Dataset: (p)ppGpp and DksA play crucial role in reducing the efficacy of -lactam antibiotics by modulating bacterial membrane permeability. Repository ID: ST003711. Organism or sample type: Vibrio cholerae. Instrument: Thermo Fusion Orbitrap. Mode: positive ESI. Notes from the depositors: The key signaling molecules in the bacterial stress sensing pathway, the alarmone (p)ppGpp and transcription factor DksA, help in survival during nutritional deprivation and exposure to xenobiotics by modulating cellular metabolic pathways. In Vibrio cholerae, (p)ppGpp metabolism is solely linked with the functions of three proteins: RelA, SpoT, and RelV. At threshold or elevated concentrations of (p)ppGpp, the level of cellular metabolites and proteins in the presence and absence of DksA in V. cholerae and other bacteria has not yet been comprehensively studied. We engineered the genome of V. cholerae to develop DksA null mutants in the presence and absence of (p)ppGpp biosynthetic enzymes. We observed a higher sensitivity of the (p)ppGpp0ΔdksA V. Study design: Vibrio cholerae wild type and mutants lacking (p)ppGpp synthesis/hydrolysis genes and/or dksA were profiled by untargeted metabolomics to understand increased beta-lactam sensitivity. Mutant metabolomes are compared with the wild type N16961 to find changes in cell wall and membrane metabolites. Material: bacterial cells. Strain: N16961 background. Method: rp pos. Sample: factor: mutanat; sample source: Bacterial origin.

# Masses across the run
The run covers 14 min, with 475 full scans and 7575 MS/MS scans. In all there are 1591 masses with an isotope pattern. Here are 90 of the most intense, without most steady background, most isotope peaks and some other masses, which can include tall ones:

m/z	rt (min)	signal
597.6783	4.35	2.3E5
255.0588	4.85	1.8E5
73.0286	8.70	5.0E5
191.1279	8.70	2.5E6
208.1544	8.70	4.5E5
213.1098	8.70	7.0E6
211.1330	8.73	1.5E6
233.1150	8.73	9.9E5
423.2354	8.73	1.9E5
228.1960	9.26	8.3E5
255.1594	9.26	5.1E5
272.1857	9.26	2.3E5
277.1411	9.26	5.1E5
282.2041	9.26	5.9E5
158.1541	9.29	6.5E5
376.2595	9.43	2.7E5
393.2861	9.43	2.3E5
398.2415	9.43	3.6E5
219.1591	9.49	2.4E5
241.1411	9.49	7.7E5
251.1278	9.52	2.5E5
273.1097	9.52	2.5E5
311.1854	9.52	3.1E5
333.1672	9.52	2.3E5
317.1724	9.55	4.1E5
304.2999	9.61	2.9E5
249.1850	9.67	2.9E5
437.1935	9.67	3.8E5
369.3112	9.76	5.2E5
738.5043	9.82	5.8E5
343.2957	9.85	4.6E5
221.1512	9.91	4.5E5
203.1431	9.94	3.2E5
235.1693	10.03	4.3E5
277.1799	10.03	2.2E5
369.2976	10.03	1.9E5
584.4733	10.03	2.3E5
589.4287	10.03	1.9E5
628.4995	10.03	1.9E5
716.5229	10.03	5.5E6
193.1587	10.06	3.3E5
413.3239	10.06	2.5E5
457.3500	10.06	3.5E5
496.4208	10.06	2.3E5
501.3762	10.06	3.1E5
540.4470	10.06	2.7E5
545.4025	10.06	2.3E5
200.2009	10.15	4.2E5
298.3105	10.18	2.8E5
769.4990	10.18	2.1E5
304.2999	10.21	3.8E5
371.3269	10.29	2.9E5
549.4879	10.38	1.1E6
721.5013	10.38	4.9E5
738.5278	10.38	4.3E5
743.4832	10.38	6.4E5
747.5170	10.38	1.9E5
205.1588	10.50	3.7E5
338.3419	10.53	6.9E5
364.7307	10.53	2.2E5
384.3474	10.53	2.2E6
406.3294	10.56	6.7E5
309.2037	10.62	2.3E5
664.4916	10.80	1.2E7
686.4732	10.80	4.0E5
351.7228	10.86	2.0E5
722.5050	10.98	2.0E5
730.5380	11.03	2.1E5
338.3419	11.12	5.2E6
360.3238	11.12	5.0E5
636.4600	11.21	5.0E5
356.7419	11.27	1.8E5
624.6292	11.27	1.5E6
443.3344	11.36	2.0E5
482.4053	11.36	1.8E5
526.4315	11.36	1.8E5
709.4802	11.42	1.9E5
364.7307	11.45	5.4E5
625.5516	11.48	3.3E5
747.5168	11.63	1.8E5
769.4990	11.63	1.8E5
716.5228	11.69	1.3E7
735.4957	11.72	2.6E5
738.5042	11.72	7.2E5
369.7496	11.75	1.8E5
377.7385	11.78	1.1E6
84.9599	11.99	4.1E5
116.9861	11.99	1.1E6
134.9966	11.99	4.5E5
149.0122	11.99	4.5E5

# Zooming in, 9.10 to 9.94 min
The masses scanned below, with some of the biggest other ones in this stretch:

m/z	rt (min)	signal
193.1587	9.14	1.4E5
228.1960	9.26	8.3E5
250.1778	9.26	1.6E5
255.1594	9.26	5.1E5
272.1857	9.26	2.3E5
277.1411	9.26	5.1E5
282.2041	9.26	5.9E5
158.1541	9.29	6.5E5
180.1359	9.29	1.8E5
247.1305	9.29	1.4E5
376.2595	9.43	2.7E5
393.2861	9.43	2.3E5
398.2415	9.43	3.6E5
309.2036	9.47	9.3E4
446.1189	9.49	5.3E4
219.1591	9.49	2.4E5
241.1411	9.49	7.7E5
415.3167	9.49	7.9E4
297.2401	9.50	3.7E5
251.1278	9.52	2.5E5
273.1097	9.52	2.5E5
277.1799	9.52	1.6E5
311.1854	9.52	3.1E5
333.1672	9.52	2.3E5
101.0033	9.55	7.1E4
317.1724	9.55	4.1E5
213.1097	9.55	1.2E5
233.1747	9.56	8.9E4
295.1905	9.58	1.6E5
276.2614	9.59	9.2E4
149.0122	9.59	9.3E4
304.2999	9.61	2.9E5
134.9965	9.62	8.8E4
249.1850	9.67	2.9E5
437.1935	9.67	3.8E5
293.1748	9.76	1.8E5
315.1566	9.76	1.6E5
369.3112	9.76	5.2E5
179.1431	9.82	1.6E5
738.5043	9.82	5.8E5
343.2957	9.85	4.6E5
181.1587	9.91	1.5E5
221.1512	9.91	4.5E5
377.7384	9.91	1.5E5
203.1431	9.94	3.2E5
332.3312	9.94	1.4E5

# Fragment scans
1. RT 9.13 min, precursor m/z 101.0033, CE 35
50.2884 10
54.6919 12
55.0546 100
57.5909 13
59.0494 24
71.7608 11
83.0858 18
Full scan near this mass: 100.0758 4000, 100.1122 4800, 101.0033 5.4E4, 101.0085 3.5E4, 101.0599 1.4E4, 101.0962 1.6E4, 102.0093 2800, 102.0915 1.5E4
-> Ion formula C2H6NaOS+; adduct and structure open. Another ion of the same compound would help confirm this. Some main peaks are unassigned, so the spectrum may be mixed. The spectrum may be mixed.

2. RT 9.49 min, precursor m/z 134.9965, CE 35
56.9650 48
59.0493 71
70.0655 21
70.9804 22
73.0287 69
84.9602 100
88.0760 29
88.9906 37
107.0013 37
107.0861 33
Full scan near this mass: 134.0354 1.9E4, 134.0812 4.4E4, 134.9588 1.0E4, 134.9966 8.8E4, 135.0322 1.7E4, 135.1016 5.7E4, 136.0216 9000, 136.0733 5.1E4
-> Likely metal adduct ion. The spectrum may be mixed.

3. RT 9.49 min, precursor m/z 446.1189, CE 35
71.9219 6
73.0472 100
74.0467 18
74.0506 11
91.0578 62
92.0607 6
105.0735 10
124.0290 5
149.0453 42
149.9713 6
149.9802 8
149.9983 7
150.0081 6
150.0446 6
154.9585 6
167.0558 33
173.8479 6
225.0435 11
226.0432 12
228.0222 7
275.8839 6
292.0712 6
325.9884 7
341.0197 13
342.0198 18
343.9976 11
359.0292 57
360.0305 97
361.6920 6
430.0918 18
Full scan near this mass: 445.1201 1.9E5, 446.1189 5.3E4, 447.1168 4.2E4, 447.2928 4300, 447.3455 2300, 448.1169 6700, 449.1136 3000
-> Likely siloxane background ion.

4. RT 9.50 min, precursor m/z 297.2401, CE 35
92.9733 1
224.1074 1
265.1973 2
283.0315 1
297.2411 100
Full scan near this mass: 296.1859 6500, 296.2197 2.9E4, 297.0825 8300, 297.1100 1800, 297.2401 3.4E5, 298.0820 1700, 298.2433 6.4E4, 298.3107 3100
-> Ion formula C16H34NaO3+; adduct and structure open. Another ion of the same compound would help confirm this.

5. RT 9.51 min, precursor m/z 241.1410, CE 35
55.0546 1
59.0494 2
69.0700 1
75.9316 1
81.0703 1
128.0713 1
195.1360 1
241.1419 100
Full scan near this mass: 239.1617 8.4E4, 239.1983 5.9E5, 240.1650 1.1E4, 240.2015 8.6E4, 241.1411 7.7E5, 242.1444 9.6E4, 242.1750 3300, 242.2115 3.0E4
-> Ion C11H22NaO4+, likely [M+Na]+ of C11H22O4; structure open. Another ion of the same compound would help confirm this.

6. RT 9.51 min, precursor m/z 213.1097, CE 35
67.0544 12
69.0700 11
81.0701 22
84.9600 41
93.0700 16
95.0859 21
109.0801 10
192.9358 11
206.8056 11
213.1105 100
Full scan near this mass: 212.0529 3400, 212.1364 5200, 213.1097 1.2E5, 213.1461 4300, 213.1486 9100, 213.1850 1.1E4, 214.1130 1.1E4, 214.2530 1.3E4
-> Ion C9H18NaO4+, likely [M+Na]+ of C9H18O4; structure open. Another ion of the same compound would help confirm this.

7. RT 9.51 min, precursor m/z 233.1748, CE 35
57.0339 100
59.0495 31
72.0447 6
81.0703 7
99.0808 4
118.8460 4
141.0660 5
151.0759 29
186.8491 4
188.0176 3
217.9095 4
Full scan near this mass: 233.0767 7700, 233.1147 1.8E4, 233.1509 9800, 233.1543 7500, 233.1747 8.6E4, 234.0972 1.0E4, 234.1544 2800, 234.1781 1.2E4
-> Tentative composition C12H25O4+.
Structure candidates for C12H24O4 [M+H]+, most likely first: 0.06 1,5,9,13-tetraoxacyclohexadecane, C1COCCCOCCCOCCCOC1 | 0.06 C=CCOCC(C)OCC(C)OCC(C)O | 0.88 none of these

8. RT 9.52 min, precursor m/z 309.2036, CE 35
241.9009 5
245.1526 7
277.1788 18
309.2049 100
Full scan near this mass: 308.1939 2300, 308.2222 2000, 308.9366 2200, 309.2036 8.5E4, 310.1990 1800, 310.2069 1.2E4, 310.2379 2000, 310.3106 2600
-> Tentative composition C16H30NaO4+.

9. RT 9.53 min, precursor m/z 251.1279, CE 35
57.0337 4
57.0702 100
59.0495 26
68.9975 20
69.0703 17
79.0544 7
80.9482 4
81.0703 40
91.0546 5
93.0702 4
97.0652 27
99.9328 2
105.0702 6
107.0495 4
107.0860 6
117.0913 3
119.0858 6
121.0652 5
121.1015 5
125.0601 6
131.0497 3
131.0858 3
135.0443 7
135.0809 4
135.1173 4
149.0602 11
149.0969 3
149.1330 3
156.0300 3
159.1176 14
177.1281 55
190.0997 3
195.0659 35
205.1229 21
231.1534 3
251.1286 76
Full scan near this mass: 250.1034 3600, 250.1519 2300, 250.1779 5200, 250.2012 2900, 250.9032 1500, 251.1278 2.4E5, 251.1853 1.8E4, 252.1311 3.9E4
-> Ion C14H19O4+, likely [M+H]+ of C14H18O4; structure open.
Structure candidates for C14H18O4 [M+H]+, most likely first: 0.10 3,6-ditert-butylfuro[3,2-b]furan-2,5-dione, CC(C)(C)C1=C2OC(=O)C(C(C)(C)C)=C2OC1=O | 0.07 1,4-ditert-butylfuro[3,4-c]furan-3,6-dione, CC(C)(C)C1=C2C(=O)OC(C(C)(C)C)=C2C(=O)O1 | 0.06 C=CC1(C)COC(=O)C12OC(C(C)CC)=CC2=O | 0.77 none of these

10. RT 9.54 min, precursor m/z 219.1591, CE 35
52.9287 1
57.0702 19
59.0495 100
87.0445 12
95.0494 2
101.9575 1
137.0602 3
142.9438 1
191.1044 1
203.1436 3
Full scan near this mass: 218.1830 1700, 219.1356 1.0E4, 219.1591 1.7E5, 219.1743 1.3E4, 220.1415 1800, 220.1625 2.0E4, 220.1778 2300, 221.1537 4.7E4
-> Elutes with scan 5, and the two masses fit one molecule, C11H22O4, as [M+Na]+ there and [M+H]+ here. So this ion is probably C11H23O4+.

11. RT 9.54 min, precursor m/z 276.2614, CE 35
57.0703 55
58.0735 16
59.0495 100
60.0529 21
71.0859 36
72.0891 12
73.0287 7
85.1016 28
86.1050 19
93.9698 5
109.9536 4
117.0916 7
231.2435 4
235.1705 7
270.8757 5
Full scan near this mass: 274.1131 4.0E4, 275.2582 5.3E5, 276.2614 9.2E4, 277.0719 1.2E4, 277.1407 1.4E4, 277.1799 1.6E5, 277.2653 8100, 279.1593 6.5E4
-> Ion C16H35O3+, likely [M+H]+ of C16H34O3; structure open. The selected precursor is its M+1 isotope peak.

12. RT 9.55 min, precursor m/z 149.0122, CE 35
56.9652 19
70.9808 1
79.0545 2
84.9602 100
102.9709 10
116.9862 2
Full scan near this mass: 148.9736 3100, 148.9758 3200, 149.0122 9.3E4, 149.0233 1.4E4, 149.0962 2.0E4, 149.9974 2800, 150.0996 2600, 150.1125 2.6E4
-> Probably not a sample metabolite as such: calcium adduct ion, CaC3H9O4+.

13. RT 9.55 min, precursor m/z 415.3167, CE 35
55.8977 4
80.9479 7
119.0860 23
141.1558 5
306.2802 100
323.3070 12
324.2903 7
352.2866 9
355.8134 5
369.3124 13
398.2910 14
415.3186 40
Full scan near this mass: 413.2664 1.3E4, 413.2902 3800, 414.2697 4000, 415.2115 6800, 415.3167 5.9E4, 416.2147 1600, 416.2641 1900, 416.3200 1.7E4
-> Tentative composition C22H43N2O5+.

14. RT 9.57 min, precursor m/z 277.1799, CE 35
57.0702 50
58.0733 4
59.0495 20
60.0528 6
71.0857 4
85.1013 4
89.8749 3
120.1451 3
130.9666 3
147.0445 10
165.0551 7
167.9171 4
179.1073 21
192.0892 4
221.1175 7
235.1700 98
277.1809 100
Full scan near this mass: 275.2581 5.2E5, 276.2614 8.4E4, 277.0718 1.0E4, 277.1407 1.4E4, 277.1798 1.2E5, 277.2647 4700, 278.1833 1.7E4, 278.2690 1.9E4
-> Ion formula C17H25O3+; adduct and structure open.

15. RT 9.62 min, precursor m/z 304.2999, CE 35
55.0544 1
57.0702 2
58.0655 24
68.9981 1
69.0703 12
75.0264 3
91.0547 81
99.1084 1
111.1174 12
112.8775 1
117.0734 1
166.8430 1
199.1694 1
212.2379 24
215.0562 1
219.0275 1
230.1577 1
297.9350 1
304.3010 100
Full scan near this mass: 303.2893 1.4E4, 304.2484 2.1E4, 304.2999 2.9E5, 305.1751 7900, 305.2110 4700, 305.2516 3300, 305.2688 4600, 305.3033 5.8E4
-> [M]+ of C21H38N: Benzododecinium, CCCCCCCCCCCC[N+](C)(C)Cc1ccccc1, or an isomer much like it.

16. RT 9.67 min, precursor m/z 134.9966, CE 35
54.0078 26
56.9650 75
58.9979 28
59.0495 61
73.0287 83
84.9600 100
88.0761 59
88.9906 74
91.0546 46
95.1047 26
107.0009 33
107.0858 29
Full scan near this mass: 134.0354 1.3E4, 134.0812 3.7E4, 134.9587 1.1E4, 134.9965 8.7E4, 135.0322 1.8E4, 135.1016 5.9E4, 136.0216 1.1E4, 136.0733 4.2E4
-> Likely metal adduct ion. The spectrum may be mixed.

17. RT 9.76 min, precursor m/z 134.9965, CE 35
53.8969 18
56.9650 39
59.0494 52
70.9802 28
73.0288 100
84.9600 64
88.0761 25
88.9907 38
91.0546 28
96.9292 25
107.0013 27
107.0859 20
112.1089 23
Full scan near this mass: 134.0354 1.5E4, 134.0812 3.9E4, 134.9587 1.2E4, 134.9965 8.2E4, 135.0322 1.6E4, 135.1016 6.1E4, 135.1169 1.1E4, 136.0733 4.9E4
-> Likely metal adduct ion. This scan alone may not settle the call. The spectrum may be mixed.

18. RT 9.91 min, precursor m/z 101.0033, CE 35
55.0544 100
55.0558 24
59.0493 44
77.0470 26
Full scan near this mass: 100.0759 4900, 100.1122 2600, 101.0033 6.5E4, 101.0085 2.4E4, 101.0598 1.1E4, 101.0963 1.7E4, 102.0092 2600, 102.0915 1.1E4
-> Ion formula C2H6NaOS+; adduct and structure open. Another ion of the same compound would help confirm this. Some main peaks are unassigned, so the spectrum may be mixed.

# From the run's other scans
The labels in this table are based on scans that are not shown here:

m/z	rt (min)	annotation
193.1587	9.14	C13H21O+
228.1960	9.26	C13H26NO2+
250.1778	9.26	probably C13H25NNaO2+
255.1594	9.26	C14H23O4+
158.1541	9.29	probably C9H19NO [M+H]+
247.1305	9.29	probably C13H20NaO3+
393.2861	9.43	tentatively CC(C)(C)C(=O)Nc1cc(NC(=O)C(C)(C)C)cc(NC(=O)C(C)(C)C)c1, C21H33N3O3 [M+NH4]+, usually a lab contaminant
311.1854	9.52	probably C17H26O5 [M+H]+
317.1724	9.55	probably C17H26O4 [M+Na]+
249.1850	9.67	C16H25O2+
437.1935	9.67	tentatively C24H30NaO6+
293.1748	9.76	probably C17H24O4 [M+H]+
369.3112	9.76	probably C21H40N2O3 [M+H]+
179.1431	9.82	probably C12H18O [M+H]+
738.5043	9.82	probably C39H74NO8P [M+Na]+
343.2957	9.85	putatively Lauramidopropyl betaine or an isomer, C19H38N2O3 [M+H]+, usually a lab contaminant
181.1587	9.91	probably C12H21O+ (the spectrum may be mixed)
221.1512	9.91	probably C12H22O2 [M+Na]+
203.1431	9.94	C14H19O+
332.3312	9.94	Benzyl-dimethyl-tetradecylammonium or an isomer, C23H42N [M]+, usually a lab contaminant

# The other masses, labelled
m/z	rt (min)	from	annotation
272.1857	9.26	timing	probably [M+NH4]+ of the molecule that gives 255.1594 (C14H22O4)
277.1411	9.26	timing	probably [M+Na]+ of the molecule that gives 255.1594 (C14H22O4)
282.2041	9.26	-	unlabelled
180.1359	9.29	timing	probably [M+Na]+ of the molecule that gives 158.1541 (C9H19NO)
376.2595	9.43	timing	probably [M+H]+ of the molecule that gives 393.2861 (C21H33N3O3), usually a lab contaminant
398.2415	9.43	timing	probably [M+Na]+ of the molecule that gives 393.2861 (C21H33N3O3), usually a lab contaminant
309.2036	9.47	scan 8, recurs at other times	tentatively C16H30NaO4+ (perhaps background, or a peak's tail)
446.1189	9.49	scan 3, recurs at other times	probably a siloxane background ion (perhaps background, or a peak's tail)
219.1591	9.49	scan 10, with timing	probably [M+H]+ of the molecule that gives 241.1411 (C11H22O4)
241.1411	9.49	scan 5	probably C11H22O4 [M+Na]+
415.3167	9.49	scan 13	tentatively C22H43N2O5+
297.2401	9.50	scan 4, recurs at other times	probably C16H34NaO3+ (perhaps background, or a peak's tail)
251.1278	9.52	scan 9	probably C14H18O4 [M+H]+
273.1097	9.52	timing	probably [M+Na]+ of the molecule that gives 251.1278 (C14H18O4)
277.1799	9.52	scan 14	C17H25O3+
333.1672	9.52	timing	probably [M+Na]+ of the molecule that gives 311.1854 (C17H26O5)
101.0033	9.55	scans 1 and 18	probably C2H6NaOS+ (the spectrum may be mixed)
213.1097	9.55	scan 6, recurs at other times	probably C9H18O4 [M+Na]+ (perhaps background, or a peak's tail)
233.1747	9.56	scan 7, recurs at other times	tentatively C12H25O4+ (perhaps background, or a peak's tail)
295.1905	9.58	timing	probably [M+H]+ of the molecule that gives 317.1724 (C17H26O4)
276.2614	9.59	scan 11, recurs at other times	perhaps an isotope peak of C16H35O3+ (perhaps background, or a peak's tail)
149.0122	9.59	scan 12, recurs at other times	probably a calcium adduct ion (perhaps background, or a peak's tail)
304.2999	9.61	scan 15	Benzododecinium or an isomer, C21H38N [M]+, usually a lab contaminant
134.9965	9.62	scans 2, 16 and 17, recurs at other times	probably a metal adduct ion (perhaps background, or a peak's tail)
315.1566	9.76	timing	probably [M+Na]+ of the molecule that gives 293.1748 (C17H24O4)
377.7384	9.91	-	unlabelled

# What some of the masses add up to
- At 9.26 min, 3 masses probably come from one molecule, C14H22O4: 255.1594 [M+H]+, 277.1411 [M+Na]+ and 272.1857 [M+NH4]+.
- At 9.29 min, 2 masses probably come from one molecule, C9H19NO: 158.1541 [M+H]+ and 180.1359 [M+Na]+.
- At 9.43 min, 3 masses probably come from one molecule, tentatively CC(C)(C)C(=O)Nc1cc(NC(=O)C(C)(C)C)cc(NC(=O)C(C)(C)C)c1 (C21H33N3O3), usually a lab contaminant: 393.2861 [M+NH4]+, 376.2595 [M+H]+ and 398.2415 [M+Na]+.
- At 9.49 min, 2 masses probably come from one molecule, C11H22O4: 241.1411 [M+Na]+ and 219.1591 [M+H]+.
- At 9.52 min, 2 masses probably come from one molecule, C14H18O4: 251.1278 [M+H]+ and 273.1097 [M+Na]+.
- At 9.52 min, 2 masses probably come from one molecule, C17H26O5: 311.1854 [M+H]+ and 333.1672 [M+Na]+.
- At 9.55 min, 2 masses probably come from one molecule, C17H26O4: 317.1724 [M+Na]+ and 295.1905 [M+H]+.
- At 9.76 min, 2 masses probably come from one molecule, C17H24O4: 293.1748 [M+H]+ and 315.1566 [M+Na]+.